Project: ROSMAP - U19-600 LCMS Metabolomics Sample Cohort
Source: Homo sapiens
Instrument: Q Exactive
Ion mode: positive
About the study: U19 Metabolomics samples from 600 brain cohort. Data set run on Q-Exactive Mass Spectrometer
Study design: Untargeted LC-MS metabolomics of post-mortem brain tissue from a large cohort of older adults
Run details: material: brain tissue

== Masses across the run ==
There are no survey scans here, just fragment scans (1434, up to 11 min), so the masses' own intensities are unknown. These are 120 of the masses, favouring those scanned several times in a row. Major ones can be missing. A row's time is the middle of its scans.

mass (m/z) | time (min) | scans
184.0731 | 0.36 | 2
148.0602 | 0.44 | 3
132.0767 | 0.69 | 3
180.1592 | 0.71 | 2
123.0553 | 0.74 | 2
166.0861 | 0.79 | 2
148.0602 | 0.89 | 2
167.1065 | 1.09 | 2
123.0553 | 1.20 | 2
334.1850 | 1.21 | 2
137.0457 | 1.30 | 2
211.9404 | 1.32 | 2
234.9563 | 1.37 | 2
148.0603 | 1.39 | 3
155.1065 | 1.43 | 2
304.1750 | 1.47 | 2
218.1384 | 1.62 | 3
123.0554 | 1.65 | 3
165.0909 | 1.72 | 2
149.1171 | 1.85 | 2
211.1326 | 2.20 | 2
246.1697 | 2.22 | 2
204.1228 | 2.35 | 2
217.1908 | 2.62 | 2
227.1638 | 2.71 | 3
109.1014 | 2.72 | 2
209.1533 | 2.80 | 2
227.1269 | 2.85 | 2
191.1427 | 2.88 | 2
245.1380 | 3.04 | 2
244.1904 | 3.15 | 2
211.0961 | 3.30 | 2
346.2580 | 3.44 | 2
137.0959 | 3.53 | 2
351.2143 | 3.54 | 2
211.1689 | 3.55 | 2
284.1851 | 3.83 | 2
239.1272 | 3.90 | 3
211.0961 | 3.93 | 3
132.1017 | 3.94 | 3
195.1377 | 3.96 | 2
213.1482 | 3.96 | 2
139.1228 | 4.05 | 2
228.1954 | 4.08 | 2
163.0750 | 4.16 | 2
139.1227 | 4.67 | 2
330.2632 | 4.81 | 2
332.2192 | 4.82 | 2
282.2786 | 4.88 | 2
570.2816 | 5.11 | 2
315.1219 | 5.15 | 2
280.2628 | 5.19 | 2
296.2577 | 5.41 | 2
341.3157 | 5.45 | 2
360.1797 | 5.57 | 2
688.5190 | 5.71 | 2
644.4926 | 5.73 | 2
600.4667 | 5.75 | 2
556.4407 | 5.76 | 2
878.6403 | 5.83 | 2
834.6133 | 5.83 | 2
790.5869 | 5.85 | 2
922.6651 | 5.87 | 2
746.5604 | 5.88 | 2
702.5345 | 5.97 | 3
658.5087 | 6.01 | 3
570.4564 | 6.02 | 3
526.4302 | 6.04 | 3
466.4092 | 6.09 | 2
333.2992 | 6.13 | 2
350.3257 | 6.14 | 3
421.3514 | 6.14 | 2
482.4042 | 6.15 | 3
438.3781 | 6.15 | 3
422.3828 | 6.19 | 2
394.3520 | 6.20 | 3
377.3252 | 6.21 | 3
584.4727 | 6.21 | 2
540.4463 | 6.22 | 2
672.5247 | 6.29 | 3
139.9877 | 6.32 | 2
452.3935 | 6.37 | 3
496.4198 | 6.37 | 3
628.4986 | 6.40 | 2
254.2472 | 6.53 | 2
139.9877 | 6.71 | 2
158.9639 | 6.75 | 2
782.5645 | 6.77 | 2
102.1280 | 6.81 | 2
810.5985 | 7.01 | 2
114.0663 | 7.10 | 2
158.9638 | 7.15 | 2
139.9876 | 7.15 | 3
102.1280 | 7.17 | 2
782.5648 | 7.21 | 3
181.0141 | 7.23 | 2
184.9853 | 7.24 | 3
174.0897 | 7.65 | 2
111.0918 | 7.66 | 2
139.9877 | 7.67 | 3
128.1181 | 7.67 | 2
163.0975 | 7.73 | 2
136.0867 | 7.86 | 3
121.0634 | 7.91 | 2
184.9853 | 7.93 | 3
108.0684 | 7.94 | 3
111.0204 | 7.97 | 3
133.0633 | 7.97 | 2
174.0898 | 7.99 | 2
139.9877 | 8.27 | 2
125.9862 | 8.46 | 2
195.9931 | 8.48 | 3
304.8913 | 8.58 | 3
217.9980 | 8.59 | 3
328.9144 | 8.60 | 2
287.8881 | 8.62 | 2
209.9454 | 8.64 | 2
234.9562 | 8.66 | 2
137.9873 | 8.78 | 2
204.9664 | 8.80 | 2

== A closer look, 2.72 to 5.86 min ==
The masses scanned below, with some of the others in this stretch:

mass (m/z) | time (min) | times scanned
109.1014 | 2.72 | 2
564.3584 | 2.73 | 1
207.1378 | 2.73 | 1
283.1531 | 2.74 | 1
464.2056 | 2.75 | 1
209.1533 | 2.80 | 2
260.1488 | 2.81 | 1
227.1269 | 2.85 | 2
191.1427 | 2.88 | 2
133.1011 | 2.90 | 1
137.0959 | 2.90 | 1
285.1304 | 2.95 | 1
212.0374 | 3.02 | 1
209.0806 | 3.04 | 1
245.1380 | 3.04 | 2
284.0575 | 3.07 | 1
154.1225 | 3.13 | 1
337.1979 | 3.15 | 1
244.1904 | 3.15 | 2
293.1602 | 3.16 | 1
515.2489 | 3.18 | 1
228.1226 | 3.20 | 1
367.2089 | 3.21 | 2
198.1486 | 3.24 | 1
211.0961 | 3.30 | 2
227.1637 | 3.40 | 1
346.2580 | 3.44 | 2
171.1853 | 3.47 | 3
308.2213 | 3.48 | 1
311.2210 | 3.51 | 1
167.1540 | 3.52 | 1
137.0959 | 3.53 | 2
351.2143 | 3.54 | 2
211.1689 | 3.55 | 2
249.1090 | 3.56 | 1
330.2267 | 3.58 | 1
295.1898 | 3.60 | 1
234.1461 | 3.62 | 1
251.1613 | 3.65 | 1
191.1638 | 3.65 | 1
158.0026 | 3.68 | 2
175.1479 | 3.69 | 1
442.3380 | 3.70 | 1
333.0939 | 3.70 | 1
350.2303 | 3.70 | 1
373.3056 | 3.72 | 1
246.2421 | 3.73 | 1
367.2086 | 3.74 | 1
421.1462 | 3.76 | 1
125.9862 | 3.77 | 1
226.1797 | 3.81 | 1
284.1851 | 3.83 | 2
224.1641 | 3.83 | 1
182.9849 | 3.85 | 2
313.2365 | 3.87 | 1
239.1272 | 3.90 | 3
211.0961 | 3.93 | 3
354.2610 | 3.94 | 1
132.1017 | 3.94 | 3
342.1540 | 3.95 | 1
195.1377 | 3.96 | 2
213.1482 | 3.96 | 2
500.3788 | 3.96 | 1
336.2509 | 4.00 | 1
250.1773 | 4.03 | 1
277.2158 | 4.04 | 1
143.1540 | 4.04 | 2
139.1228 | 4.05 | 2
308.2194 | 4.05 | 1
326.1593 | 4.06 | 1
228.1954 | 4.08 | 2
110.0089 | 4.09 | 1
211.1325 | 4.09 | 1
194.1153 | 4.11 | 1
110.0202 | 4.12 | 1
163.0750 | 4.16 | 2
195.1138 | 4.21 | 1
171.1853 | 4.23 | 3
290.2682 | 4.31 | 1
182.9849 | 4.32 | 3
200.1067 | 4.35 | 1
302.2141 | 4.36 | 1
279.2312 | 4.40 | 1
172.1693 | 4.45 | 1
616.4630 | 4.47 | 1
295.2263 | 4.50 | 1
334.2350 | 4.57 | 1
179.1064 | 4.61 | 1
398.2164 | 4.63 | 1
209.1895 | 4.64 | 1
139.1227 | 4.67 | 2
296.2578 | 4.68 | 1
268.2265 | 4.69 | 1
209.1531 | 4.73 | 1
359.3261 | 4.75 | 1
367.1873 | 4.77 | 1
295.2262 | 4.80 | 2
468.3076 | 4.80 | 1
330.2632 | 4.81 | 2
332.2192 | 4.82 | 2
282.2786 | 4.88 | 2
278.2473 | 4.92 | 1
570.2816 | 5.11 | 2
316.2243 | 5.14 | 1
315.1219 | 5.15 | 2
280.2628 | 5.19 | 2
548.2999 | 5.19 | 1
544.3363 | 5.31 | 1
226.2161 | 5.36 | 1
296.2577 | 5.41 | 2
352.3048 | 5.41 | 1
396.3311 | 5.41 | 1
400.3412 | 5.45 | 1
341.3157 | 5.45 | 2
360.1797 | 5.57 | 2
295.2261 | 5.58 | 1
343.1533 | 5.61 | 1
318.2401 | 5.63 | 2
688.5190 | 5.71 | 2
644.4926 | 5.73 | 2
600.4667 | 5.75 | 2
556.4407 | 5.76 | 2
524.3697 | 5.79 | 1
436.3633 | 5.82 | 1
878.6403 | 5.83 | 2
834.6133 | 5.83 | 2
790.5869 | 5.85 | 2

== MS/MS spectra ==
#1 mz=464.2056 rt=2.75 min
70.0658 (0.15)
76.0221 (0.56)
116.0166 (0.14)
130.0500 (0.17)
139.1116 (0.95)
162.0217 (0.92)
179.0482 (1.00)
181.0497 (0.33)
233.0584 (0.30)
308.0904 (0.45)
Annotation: C19H34N3O8S+; most likely C19H33N3O8S as [M+H]+. No structure assigned. Class: Carboxylic acids and derivatives.
Possible structures for C19H33N3O8S [M+H]+ (probability): GSHNA, CCCCCC1OC(O)CC1SCC(NC(=O)CCC(N)C(=O)O)C(=O)NCC(=O)O (0.43) | 4-hydroxynonenal glutathione, CCCCCC(O)C(CC=O)SCC(NC(=O)CCC(N)C(=O)O)C(=O)NCC(=O)O (0.22) | CCCCCC(O)CC=C(O)NC(CCC(=O)NC(CS)C(=O)NCC(=O)O)C(=O)O (0.03) | something else (0.32)
Assigned peaks: m/z 308.0904 C10H18N3O6S+ | m/z 181.0497 C9H9O4+ | m/z 179.0482 C5H11N2O3S+ | m/z 162.0217 C5H8NO3S+ | m/z 139.1116 C9H15O+ | m/z 130.0500 C5H8NO3+ | m/z 116.0166 C4H6NOS+ | m/z 76.0221 C2H6NS+ | m/z 70.0658 C4H8N+

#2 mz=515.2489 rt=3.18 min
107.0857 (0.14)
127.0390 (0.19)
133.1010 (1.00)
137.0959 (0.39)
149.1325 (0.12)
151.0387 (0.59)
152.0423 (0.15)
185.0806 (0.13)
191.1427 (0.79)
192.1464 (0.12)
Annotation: C25H39O11+; most likely C25H38O11 as [M+H]+. No structure assigned.
Possible structures for C25H38O11 [M+H]+ (probability): CC1=CC(=O)CC(C)(C)C1C=CC(C)OC1OC(CO)C(O)C(OC(=O)CC(C)(O)CC(=O)O)C1O (in silico) (0.08) | CC1=CC(=O)CC(C)(C)C1C=CC(C)OC1OC(COC(=O)CC(C)(O)CC(=O)O)C(O)C(O)C1O (in silico) (0.07) | something else (0.85)
Assigned peaks: m/z 191.1427 C13H19O+ | m/z 185.0806 C9H13O4+ | m/z 151.0387 C8H7O3+ | m/z 149.1325 C11H17+ | m/z 137.0959 C9H13O+ | m/z 133.1010 C10H13+ | m/z 127.0390 C6H7O3+ | m/z 107.0857 C8H11+

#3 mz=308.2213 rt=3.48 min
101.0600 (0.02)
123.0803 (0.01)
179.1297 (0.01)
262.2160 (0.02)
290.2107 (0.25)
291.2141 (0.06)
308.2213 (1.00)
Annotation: The ion is C18H30NO3+.

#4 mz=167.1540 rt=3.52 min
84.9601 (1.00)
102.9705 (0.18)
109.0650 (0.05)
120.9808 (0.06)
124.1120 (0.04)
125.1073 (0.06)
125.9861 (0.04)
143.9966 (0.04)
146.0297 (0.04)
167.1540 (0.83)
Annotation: Ion formula probably C10H19N2+. This spectrum alone may not be enough to confirm it. Some main peaks are unassigned, so the spectrum may be mixed.

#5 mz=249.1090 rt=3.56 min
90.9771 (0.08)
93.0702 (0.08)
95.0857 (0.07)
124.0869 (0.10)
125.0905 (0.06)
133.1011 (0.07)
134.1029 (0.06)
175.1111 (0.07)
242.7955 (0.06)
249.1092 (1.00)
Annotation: Ion formula probably C12H18NaO4+. A better scan would help confirm this.

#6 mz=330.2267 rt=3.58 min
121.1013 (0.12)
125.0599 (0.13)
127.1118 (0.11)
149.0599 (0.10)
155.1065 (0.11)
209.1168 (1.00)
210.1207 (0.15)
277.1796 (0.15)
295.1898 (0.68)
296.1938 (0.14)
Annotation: C17H32NO5+; most likely C17H28O5 as [M+NH4]+. No structure assigned.
Assigned peaks: m/z 295.1898 C17H27O4+ | m/z 277.1796 C17H25O3+ | m/z 155.1065 C9H15O2+ | m/z 149.0599 C9H9O2+ | m/z 127.1118 C8H15O+ | m/z 125.0599 C7H9O2+ | m/z 121.1013 C9H13+

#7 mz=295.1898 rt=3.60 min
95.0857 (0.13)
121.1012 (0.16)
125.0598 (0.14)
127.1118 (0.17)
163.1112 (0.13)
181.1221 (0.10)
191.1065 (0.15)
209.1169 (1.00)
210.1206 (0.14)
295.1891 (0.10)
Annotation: Elutes with scan 6, and together they fit one molecule, C17H28O5, as [M+NH4]+ there and [M+H-H2O]+ here. The ion is then C17H27O4+.
Assigned peaks: m/z 295.1891 C17H27O4+ precursor | m/z 209.1169 C12H17O3+ | m/z 191.1065 C12H15O2+ | m/z 181.1221 C11H17O2+ | m/z 163.1112 C11H15O+ | m/z 127.1118 C8H15O+ | m/z 125.0598 C7H9O2+ | m/z 121.1012 C9H13+ | m/z 95.0857 C7H11+

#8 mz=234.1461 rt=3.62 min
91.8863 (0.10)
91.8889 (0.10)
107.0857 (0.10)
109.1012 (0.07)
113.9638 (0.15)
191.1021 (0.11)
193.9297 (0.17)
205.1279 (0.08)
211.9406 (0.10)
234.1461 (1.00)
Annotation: Likely inorganic or metal-containing ion. A better scan would help confirm this.

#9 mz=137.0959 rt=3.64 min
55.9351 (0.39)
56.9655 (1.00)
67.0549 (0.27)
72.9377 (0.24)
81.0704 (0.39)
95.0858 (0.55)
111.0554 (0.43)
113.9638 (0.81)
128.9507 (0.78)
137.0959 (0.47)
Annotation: C9H13O+; most likely C9H12O as [M+H]+. No structure assigned. Some main peaks are unassigned, so the spectrum may be mixed.

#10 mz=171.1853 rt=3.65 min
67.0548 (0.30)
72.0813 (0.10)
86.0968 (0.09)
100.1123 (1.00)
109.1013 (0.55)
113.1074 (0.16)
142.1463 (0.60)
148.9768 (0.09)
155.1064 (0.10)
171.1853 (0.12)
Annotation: C10H23N2+; most likely C10H22N2 as [M+H]+. No structure assigned.
Assigned peaks: m/z 171.1853 C10H23N2+ precursor | m/z 113.1074 C6H13N2+ | m/z 100.1123 C6H14N+ | m/z 86.0968 C5H12N+ | m/z 72.0813 C4H10N+ | m/z 67.0548 C5H7+

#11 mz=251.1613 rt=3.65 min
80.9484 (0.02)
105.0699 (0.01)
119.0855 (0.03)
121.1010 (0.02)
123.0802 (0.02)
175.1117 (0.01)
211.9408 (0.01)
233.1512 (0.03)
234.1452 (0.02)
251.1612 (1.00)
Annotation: Ion formula probably C13H24NaO3+.
Assigned peaks: m/z 251.1612 C13H24NaO3+ precursor | m/z 233.1512 C13H22NaO2+ | m/z 123.0802 C8H11O+ | m/z 121.1010 C9H13+ | m/z 119.0855 C9H11+ | m/z 105.0699 C8H9+

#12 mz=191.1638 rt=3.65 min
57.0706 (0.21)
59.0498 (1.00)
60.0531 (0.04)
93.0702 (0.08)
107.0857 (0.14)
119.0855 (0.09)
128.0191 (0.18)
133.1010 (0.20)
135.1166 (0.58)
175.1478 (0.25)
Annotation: C10H23O3+; most likely C10H22O3 as [M+H]+. No structure assigned. Class: Organooxygen compounds.
Possible structures for C10H22O3 [M+H]+ (probability): 1-(1-butoxypropan-2-yloxy)propan-2-ol, CCCCOCC(C)OCC(C)O (0.17) | something else (0.83)
Assigned peaks: m/z 107.0857 C8H11+ | m/z 93.0702 C7H9+ | m/z 59.0498 C3H7O+ | m/z 57.0706 C4H9+

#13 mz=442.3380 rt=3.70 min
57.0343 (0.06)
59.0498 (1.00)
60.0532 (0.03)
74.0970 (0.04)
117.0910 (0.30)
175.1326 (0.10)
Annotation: [M+NH4]+ of C21H44O8, probably PPG (7), CC(O)COC(C)COC(C)COC(C)COC(C)COC(C)COC(C)CO.
Possible structures for C21H44O8 [M+NH4]+ (probability): PPG (7), CC(O)COC(C)COC(C)COC(C)COC(C)COC(C)COC(C)CO (0.83) | CC(O)COCC(C)OCC(C)OCC(C)OCC(C)OCC(C)OCC(C)O (0.03) | something else (0.14)
Assigned peaks: m/z 175.1326 C9H19O3+ | m/z 117.0910 C6H13O2+ | m/z 59.0498 C3H7O+ | m/z 57.0343 C3H5O+

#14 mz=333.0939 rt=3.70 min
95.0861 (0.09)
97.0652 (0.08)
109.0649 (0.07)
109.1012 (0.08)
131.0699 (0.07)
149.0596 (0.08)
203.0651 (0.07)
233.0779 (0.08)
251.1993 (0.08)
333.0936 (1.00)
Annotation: Ion formula probably C15H18NaO7+.
Assigned peaks: m/z 333.0936 C15H18NaO7+ precursor | m/z 233.0779 C11H14NaO4+ | m/z 149.0596 C9H9O2+ | m/z 131.0699 C6H11O3+ | m/z 109.1012 C8H13+ | m/z 109.0649 C7H9O+ | m/z 97.0652 C6H9O+ | m/z 95.0861 C7H11+

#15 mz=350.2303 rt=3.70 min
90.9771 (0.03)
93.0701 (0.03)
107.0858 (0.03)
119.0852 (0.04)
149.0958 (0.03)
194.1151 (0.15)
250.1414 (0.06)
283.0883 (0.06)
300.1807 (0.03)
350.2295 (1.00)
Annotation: Ion formula probably C18H33NNaO4+. A better scan would help confirm this.
Assigned peaks: m/z 350.2295 C18H33NNaO4+ precursor | m/z 250.1414 C12H21NNaO3+ | m/z 194.1151 C9H17NNaO2+ | m/z 149.0958 C10H13O+ | m/z 119.0852 C9H11+ | m/z 107.0858 C8H11+ | m/z 93.0701 C7H9+

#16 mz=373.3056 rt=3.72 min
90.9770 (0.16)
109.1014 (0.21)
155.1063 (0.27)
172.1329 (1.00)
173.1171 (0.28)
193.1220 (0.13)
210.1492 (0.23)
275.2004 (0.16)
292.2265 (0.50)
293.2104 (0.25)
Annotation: Ion formula probably C20H41N2O4+. Another ion of the same compound would help confirm this.
Assigned peaks: m/z 292.2265 C18H30NO2+ | m/z 193.1220 C12H17O2+ | m/z 173.1171 C9H17O3+ | m/z 172.1329 C9H18NO2+ | m/z 155.1063 C9H15O2+ | m/z 109.1014 C8H13+

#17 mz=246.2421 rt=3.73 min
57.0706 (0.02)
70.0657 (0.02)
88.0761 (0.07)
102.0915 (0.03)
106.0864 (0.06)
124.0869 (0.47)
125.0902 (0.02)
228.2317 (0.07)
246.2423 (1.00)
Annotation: The ion is C14H32NO2+.

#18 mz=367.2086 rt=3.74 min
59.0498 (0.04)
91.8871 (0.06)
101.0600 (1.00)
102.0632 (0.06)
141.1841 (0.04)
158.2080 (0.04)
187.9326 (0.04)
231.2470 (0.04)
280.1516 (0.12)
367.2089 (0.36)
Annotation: Ion formula probably C18H32NaO6+.
Assigned peaks: m/z 367.2089 C18H32NaO6+ precursor | m/z 101.0600 C5H9O2+

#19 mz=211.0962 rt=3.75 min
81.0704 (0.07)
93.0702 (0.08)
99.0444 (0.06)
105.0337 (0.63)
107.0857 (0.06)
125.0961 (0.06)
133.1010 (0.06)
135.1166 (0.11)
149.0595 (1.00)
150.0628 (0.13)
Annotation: [M+H]+ of C11H14O4, probably 2-(2-Hydroxyethoxy)ethyl benzoate, O=C(OCCOCCO)c1ccccc1. Class: Benzene and substituted derivatives.
Possible structures for C11H14O4 [M+H]+ (probability): 2-(2-Hydroxyethoxy)ethyl benzoate, O=C(OCCOCCO)c1ccccc1 (0.72) | something else (0.28)
Assigned peaks: m/z 149.0595 C9H9O2+ | m/z 133.1010 C10H13+ | m/z 125.0961 C8H13O+ | m/z 107.0857 C8H11+ | m/z 105.0337 C7H5O+ benzoyl | m/z 99.0444 C5H7O2+ | m/z 93.0702 C7H9+ | m/z 81.0704 C6H9+

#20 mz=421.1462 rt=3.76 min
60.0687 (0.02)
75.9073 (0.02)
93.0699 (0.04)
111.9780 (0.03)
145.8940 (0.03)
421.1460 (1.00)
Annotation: The ion is C19H26NaO9+. Another ion of the same compound would help confirm this.

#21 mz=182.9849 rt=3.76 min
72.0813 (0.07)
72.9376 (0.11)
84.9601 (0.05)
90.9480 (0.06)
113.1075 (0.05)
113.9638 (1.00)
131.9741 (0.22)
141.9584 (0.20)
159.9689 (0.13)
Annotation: Likely inorganic or metal-containing ion.

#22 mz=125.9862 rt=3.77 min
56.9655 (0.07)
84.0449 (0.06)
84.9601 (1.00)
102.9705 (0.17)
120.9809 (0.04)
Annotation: Likely calcium adduct ion: CaC3H4NO2+.

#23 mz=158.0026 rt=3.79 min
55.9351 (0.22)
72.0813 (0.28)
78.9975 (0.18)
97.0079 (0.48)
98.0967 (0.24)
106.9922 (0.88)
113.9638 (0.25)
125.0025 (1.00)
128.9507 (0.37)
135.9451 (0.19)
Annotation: Not annotated.

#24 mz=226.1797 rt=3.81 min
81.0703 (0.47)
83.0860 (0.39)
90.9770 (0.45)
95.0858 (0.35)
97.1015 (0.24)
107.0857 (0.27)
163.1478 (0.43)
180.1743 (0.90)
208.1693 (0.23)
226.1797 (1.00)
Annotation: The ion is C13H24NO2+.
Possible structures (probability): 13-amino-13-oxotridecanoic acid, NC(=O)CCCCCCCCCCCC(=O)O as [M+H-H2O]+ (in silico) (0.09) | azacyclotetradecane-2,14-dione, O=C1CCCCCCCCCCCC(=O)N1 as [M+H]+ (0.03) | 12-(methylamino)-12-oxododecanoic acid, CNC(=O)CCCCCCCCCCC(=O)O as [M+H-H2O]+ (0.03) | something else (0.85)
Assigned peaks: m/z 226.1797 C13H24NO2+ precursor | m/z 208.1693 C13H22NO+ | m/z 180.1743 C12H22N+ | m/z 163.1478 C12H19+ | m/z 107.0857 C8H11+ | m/z 97.1015 C7H13+ | m/z 95.0858 C7H11+ | m/z 83.0860 C6H11+ | m/z 81.0703 C6H9+

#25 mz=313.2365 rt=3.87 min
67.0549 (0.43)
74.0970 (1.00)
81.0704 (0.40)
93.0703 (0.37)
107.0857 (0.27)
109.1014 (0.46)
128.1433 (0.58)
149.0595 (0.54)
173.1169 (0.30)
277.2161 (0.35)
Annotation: C18H33O4+; most likely C18H32O4 as [M+H]+. No structure assigned.
Assigned peaks: m/z 277.2161 C18H29O2+ | m/z 173.1169 C9H17O3+ | m/z 149.0595 C9H9O2+ | m/z 109.1014 C8H13+ | m/z 107.0857 C8H11+ | m/z 93.0703 C7H9+ | m/z 81.0704 C6H9+ | m/z 67.0549 C5H7+

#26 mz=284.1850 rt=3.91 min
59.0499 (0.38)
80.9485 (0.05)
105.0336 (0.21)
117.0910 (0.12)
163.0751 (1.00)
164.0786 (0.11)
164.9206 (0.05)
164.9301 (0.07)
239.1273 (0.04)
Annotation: Ion formula probably C15H26NO4+. Some main peaks are unassigned, so the spectrum may be mixed.

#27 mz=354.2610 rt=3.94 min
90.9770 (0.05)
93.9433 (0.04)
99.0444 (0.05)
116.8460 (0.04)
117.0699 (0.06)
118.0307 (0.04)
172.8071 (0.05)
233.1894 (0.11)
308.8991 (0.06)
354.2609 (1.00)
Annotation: The ion is C18H37NNaO4+. Another ion of the same compound would help confirm this.

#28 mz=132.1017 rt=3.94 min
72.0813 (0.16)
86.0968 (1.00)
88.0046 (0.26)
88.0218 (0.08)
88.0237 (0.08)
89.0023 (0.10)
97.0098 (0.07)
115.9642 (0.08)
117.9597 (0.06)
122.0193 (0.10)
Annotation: Tentatively Leucine, CC(C)CC(N)C(=O)O or a related isomer (C6H13NO2, [M+H]+). Class: Carboxylic acids and derivatives.
Assigned peaks: m/z 86.0968 C5H12N+ | m/z 72.0813 C4H10N+

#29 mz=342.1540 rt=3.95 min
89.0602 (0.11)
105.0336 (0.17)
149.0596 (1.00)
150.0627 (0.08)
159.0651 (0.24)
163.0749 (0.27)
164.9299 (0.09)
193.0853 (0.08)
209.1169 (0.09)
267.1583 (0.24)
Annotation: C16H24NO7+; most likely C16H20O7 as [M+NH4]+. No structure assigned. Class: Benzene and substituted derivatives.
Assigned peaks: m/z 209.1169 C12H17O3+ | m/z 193.0853 C11H13O3+ | m/z 163.0749 C10H11O2+ | m/z 159.0651 C7H11O4+ | m/z 149.0596 C9H9O2+ | m/z 105.0336 C7H5O+ | m/z 89.0602 C4H9O2+

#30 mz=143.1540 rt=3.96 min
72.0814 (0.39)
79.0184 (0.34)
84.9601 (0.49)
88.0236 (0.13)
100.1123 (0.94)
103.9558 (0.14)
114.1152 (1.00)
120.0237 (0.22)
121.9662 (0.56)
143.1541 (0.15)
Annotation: C8H19N2+; most likely C8H18N2 as [M+H]+. No structure assigned.
Assigned peaks: m/z 143.1541 C8H19N2+ precursor | m/z 100.1123 C6H14N+ | m/z 72.0814 C4H10N+

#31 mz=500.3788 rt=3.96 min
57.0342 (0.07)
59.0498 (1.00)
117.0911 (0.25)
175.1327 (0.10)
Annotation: [M+NH4]+ of C24H50O9, probably PPG (8), CC(O)COC(C)COC(C)COC(C)COC(C)COC(C)COC(C)COC(C)CO. Class: Organooxygen compounds.
Possible structures for C24H50O9 [M+NH4]+ (probability): PPG (8), CC(O)COC(C)COC(C)COC(C)COC(C)COC(C)COC(C)COC(C)CO (0.70) | CC(O)COC(C)COC(C)COC(C)COCC(C)OCC(C)OCC(C)OCC(C)O (0.06) | something else (0.24)
Assigned peaks: m/z 175.1327 C9H19O3+ | m/z 117.0911 C6H13O2+ | m/z 59.0498 C3H7O+ | m/z 57.0342 C3H5O+

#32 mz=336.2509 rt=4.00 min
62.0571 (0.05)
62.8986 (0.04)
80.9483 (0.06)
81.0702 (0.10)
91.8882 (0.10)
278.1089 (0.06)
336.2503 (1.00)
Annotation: The ion is C18H35NNaO3+. Another ion of the same compound would help confirm this.

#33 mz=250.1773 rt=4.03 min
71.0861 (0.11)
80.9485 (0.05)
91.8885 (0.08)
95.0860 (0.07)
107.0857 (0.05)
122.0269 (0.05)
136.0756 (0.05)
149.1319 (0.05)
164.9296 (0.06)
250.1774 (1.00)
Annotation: The ion is C13H25NNaO2+. Another ion of the same compound would help confirm this.

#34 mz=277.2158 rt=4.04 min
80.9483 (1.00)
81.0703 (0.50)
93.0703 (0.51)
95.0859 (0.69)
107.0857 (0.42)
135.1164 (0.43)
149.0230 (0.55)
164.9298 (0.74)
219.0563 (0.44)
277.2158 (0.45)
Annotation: The ion is C18H29O2+.
Assigned peaks: m/z 277.2158 C18H29O2+ precursor | m/z 135.1164 C10H15+ | m/z 107.0857 C8H11+ | m/z 95.0859 C7H11+ | m/z 93.0703 C7H9+ | m/z 81.0703 C6H9+

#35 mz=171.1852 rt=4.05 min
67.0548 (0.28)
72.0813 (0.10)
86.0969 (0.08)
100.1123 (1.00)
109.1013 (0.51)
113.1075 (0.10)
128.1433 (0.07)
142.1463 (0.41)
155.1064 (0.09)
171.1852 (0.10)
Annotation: C10H23N2+; most likely C10H22N2 as [M+H]+. No structure assigned.
Assigned peaks: m/z 171.1852 C10H23N2+ precursor | m/z 128.1433 C8H18N+ | m/z 113.1075 C6H13N2+ | m/z 100.1123 C6H14N+ | m/z 86.0969 C5H12N+ | m/z 72.0813 C4H10N+ | m/z 67.0548 C5H7+

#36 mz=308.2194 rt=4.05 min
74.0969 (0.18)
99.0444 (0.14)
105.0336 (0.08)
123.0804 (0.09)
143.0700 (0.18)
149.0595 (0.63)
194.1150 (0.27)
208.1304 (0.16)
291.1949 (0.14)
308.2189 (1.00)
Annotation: Ion formula probably C16H31NNaO3+. A better scan would help confirm this.
Possible structures for C16H31NO3 [M+Na]+ (probability): Gly-C14:0, CCCCCCCCCCCCCC(=O)NCC(=O)O (0.11) | something else (0.89)
Assigned peaks: m/z 308.2189 C16H31NNaO3+ precursor | m/z 208.1304 C10H19NNaO2+ | m/z 194.1150 C9H17NNaO2+ | m/z 143.0700 C7H11O3+ | m/z 123.0804 C8H11O+ | m/z 105.0336 C7H5O+ | m/z 99.0444 C5H7O2+ | m/z 74.0969 C4H12N+

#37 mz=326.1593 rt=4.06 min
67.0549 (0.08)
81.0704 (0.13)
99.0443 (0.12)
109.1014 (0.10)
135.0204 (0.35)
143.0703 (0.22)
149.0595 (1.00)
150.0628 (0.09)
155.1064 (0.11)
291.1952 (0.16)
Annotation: Ion formula probably C16H24NO6+.
Assigned peaks: m/z 155.1064 C9H15O2+ | m/z 149.0595 C9H9O2+ | m/z 143.0703 C7H11O3+ | m/z 109.1014 C8H13+ | m/z 99.0443 C5H7O2+ | m/z 81.0704 C6H9+ | m/z 67.0549 C5H7+

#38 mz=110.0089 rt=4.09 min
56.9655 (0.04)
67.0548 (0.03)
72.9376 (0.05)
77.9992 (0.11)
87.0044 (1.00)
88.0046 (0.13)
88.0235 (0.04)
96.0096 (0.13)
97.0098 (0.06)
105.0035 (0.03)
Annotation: Likely magnesium adduct ion: MgC3H4NO2+.

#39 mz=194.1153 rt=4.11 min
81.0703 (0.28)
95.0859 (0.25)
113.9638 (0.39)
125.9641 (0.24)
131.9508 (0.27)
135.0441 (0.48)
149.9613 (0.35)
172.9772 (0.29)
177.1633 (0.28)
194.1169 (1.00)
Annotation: Likely inorganic or metal-containing ion. A better scan would help confirm this.

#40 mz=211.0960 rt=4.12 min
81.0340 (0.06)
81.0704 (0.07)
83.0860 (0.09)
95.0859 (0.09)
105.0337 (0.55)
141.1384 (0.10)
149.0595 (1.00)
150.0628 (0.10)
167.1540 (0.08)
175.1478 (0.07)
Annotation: [M+H]+ of C11H14O4, probably 2-(2-Hydroxyethoxy)ethyl benzoate, O=C(OCCOCCO)c1ccccc1. Class: Benzene and substituted derivatives.
Possible structures for C11H14O4 [M+H]+ (probability): 2-(2-Hydroxyethoxy)ethyl benzoate, O=C(OCCOCCO)c1ccccc1 (0.71) | something else (0.29)
Assigned peaks: m/z 149.0595 C9H9O2+ | m/z 105.0337 C7H5O+ benzoyl | m/z 95.0859 C7H11+ | m/z 83.0860 C6H11+ | m/z 81.0704 C6H9+ | m/z 81.0340 C5H5O+

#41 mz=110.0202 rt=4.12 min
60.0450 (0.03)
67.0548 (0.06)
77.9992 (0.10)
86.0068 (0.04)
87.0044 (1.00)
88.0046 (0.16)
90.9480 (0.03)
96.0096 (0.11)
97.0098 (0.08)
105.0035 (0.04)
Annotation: Likely inorganic or metal-containing ion. A better scan would help confirm this.

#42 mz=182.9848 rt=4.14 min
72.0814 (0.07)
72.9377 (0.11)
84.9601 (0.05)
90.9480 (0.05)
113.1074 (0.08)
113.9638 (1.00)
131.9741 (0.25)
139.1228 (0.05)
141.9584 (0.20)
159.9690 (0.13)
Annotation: Likely inorganic or metal-containing ion.

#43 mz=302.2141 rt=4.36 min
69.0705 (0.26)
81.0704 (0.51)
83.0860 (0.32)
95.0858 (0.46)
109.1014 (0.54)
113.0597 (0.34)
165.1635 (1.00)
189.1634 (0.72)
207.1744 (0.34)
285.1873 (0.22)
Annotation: Ion formula probably C16H32NO2S+.
Assigned peaks: m/z 207.1744 C14H23O+ | m/z 189.1634 C14H21+ | m/z 165.1635 C12H21+ | m/z 113.0597 C6H9O2+ | m/z 109.1014 C8H13+ | m/z 95.0858 C7H11+ | m/z 83.0860 C6H11+ | m/z 81.0704 C6H9+ | m/z 69.0705 C5H9+

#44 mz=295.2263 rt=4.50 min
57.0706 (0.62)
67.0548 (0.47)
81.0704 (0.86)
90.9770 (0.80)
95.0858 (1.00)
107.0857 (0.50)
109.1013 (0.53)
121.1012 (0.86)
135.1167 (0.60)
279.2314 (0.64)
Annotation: Level 3: related to the [M+H-H2O]+ ion of 8-hydroxy-8-(3-octyloxiran-2-yl)octanoic acid, CCCCCCCCC1OC1C(O)CCCCCCC(=O)O, with -H2 (-2.0157 Da). That gives C18H31O3+. The scaffold is a hypothesis.
Assigned peaks: m/z 135.1167 C10H15+ | m/z 121.1012 C9H13+ | m/z 109.1013 C8H13+ | m/z 107.0857 C8H11+ | m/z 95.0858 C7H11+ | m/z 81.0704 C6H9+ | m/z 67.0548 C5H7+ | m/z 57.0706 C4H9+

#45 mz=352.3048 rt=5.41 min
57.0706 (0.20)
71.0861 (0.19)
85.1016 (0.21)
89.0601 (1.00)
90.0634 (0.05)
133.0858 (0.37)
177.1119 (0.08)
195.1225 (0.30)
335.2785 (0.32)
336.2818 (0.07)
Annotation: C18H42NO5+; most likely C18H38O5 as [M+NH4]+. No structure assigned. Class: Organooxygen compounds.
Possible structures for C18H38O5 [M+NH4]+ (probability): 2-[2-[2-(2-decoxyethoxy)ethoxy]ethoxy]ethanol, CCCCCCCCCCOCCOCCOCCOCCO (0.37) | 2-[2-[2-[2-(8-methylnonoxy)ethoxy]ethoxy]ethoxy]ethanol, CC(C)CCCCCCCOCCOCCOCCOCCO (0.05) | something else (0.58)
Assigned peaks: m/z 335.2785 C18H39O5+ | m/z 195.1225 C8H19O5+ | m/z 85.1016 C6H13+ | m/z 71.0861 C5H11+ | m/z 57.0706 C4H9+

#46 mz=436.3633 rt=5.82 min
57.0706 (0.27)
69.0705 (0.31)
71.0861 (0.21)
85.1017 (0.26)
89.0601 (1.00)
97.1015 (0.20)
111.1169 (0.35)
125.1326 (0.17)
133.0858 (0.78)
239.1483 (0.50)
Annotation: C23H50NO6+; most likely C23H46O6 as [M+NH4]+. No structure assigned.
Possible structures for C23H46O6 [M+NH4]+ (probability): CCCCCCCCCCCC1COCCOCCOCCOCCOCCO1 (in silico) (0.07) | CCCCCCCCCCCC=COCCOCCOCCOCCOCCO (in silico) (0.05) | something else (0.88)
Assigned peaks: m/z 239.1483 C10H23O6+ | m/z 125.1326 C9H17+ | m/z 111.1169 C8H15+ | m/z 97.1015 C7H13+ | m/z 85.1017 C6H13+ | m/z 71.0861 C5H11+ | m/z 69.0705 C5H9+ | m/z 57.0706 C4H9+

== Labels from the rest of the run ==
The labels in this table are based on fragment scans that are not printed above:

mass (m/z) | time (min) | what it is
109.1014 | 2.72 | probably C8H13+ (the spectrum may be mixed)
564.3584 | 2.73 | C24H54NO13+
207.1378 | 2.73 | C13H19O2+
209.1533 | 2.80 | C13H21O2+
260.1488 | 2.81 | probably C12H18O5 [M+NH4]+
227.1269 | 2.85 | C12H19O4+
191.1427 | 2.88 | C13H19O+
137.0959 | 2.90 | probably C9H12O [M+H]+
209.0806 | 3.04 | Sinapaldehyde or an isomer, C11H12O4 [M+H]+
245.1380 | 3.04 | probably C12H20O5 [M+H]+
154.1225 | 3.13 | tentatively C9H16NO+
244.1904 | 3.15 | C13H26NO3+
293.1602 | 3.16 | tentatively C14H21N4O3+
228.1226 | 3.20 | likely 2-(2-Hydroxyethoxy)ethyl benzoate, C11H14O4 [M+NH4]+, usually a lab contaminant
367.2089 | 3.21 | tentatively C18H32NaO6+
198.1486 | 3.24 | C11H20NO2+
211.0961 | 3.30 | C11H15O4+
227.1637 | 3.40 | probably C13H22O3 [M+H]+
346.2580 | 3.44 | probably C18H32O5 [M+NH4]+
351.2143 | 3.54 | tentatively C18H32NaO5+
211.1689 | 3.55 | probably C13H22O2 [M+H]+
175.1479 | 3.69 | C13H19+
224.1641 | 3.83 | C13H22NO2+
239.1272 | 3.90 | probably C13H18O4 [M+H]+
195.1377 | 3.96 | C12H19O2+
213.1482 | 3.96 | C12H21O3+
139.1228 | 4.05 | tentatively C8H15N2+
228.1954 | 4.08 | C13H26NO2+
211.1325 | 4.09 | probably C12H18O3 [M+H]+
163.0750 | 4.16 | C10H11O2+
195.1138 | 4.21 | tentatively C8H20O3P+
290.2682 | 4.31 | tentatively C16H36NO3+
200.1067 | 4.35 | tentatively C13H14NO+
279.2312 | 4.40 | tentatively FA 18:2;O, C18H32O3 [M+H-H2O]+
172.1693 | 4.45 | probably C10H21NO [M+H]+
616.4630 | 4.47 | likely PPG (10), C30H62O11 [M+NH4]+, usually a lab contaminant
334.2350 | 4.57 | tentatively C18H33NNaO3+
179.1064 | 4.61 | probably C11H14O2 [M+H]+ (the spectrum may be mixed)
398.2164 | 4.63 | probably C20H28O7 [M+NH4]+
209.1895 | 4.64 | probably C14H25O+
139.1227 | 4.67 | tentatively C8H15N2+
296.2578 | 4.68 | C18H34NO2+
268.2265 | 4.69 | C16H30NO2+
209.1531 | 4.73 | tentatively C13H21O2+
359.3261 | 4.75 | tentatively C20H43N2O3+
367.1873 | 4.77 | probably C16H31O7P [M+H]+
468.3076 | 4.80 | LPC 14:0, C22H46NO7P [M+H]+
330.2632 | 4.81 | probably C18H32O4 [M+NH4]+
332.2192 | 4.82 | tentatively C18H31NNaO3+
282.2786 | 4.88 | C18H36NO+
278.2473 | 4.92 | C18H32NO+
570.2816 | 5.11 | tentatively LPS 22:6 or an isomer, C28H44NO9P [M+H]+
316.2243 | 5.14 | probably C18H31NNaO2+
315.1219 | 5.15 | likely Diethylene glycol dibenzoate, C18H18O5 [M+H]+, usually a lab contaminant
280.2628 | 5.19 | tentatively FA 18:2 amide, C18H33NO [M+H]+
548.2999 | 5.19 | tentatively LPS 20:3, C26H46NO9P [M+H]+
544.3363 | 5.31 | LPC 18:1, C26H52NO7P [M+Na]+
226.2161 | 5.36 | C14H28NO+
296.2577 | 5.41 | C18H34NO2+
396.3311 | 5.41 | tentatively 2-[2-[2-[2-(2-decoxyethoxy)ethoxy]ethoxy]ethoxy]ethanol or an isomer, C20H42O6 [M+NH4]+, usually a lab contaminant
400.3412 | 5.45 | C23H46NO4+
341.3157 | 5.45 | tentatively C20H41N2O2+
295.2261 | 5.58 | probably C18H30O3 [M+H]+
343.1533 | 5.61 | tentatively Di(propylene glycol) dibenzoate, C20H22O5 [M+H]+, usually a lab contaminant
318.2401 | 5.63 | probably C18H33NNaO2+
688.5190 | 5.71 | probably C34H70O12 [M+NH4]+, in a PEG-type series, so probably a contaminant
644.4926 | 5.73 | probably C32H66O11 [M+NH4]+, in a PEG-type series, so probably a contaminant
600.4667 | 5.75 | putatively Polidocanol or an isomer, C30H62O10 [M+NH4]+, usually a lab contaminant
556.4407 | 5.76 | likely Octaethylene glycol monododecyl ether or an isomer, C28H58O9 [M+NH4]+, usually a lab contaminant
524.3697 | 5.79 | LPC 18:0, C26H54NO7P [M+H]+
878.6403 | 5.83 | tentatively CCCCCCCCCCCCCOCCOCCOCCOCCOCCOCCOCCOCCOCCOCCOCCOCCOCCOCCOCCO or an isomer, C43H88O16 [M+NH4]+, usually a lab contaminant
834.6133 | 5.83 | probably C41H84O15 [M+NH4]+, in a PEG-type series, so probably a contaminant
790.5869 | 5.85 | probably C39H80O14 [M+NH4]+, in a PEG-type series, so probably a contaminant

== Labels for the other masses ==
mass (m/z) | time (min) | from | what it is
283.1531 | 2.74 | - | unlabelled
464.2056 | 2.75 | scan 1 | probably C19H33N3O8S [M+H]+
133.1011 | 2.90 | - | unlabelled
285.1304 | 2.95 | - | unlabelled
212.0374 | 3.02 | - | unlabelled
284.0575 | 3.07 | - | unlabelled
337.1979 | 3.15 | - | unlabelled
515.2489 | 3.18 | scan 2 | probably C25H38O11 [M+H]+
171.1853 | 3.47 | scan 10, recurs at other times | probably C10H22N2 [M+H]+ (perhaps background, or a peak's tail)
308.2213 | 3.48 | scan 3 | probably C18H30NO3+
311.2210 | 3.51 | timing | probably [M+H-H2O]+ of the molecule that gives 346.2580 (C18H32O5)
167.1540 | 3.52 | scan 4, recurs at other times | tentatively C10H19N2+ (the spectrum may be mixed) (perhaps background, or a peak's tail)
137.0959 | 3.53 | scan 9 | probably C9H12O [M+H]+ (the spectrum may be mixed)
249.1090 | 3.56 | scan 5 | tentatively C12H18NaO4+
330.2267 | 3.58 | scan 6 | probably C17H28O5 [M+NH4]+
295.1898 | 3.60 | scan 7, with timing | probably [M+H-H2O]+ of the molecule that gives 330.2267 (C17H28O5)
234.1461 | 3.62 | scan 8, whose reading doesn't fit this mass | unlabelled
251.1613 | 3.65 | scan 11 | tentatively C13H24NaO3+
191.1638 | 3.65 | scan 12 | probably C10H22O3 [M+H]+
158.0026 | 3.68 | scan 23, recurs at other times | unlabelled (perhaps background, or a peak's tail)
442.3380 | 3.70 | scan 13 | likely PPG (7), C21H44O8 [M+NH4]+, usually a lab contaminant
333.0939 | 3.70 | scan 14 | tentatively C15H18NaO7+
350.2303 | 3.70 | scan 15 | tentatively C18H33NNaO4+
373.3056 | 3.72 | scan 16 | tentatively C20H41N2O4+
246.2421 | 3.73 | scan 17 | probably C14H32NO2+
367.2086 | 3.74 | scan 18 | tentatively C18H32NaO6+
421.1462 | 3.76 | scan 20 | probably C19H26NaO9+
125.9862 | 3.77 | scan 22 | probably a calcium adduct ion
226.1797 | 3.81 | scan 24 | C13H24NO2+
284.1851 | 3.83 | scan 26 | tentatively C15H26NO4+ (the spectrum may be mixed)
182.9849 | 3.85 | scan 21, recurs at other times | probably an inorganic or metal-containing ion (perhaps background, or a peak's tail)
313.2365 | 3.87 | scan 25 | probably C18H32O4 [M+H]+
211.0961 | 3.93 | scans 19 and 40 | likely 2-(2-Hydroxyethoxy)ethyl benzoate, C11H14O4 [M+H]+, usually a lab contaminant
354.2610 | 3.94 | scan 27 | probably C18H37NNaO4+
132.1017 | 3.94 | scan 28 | tentatively Leucine or an isomer, C6H13NO2 [M+H]+
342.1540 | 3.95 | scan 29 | probably C16H20O7 [M+NH4]+
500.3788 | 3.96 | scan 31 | likely PPG (8), C24H50O9 [M+NH4]+, usually a lab contaminant
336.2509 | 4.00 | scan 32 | probably C18H35NNaO3+
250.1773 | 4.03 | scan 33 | probably C13H25NNaO2+
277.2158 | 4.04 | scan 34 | C18H29O2+
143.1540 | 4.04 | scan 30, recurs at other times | probably C8H18N2 [M+H]+ (perhaps background, or a peak's tail)
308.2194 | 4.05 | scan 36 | tentatively C16H31NNaO3+
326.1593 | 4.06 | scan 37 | tentatively C16H24NO6+
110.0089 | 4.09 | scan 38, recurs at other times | probably a magnesium adduct ion (perhaps background, or a peak's tail)
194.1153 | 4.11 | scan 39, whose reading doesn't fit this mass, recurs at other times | unlabelled (perhaps background, or a peak's tail)
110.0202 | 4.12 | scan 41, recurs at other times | probably an inorganic or metal-containing ion (perhaps background, or a peak's tail)
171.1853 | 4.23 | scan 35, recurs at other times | probably C10H22N2 [M+H]+ (perhaps background, or a peak's tail)
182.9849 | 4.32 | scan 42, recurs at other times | probably an inorganic or metal-containing ion (perhaps background, or a peak's tail)
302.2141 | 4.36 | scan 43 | tentatively C16H32NO2S+
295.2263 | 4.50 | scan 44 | C18H31O3+
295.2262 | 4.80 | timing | probably [M+H-H2O]+ of the molecule that gives 330.2632 (C18H32O4)
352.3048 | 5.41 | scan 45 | probably C18H38O5 [M+NH4]+, in a PEG-type series, so probably a contaminant
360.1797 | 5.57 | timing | probably [M+NH4]+ of the molecule that gives 343.1533 (tentatively Di(propylene glycol) dibenzoate), usually a lab contaminant
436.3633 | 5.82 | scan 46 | probably C23H46O6 [M+NH4]+

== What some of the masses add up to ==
- At 3.44 min, 2 masses probably come from one molecule, C18H32O5: 346.2580 [M+NH4]+ and 311.2210 [M+H-H2O]+.
- At 3.58 min, 2 masses probably come from one molecule, C17H28O5: 330.2267 [M+NH4]+ and 295.1898 [M+H-H2O]+.
- At 4.81 min, 2 masses probably come from one molecule, C18H32O4: 330.2632 [M+NH4]+ and 295.2262 [M+H-H2O]+.
- At 5.61 min, 2 masses probably come from one molecule, tentatively Di(propylene glycol) dibenzoate (C20H22O5), usually a lab contaminant: 343.1533 [M+H]+ and 360.1797 [M+NH4]+.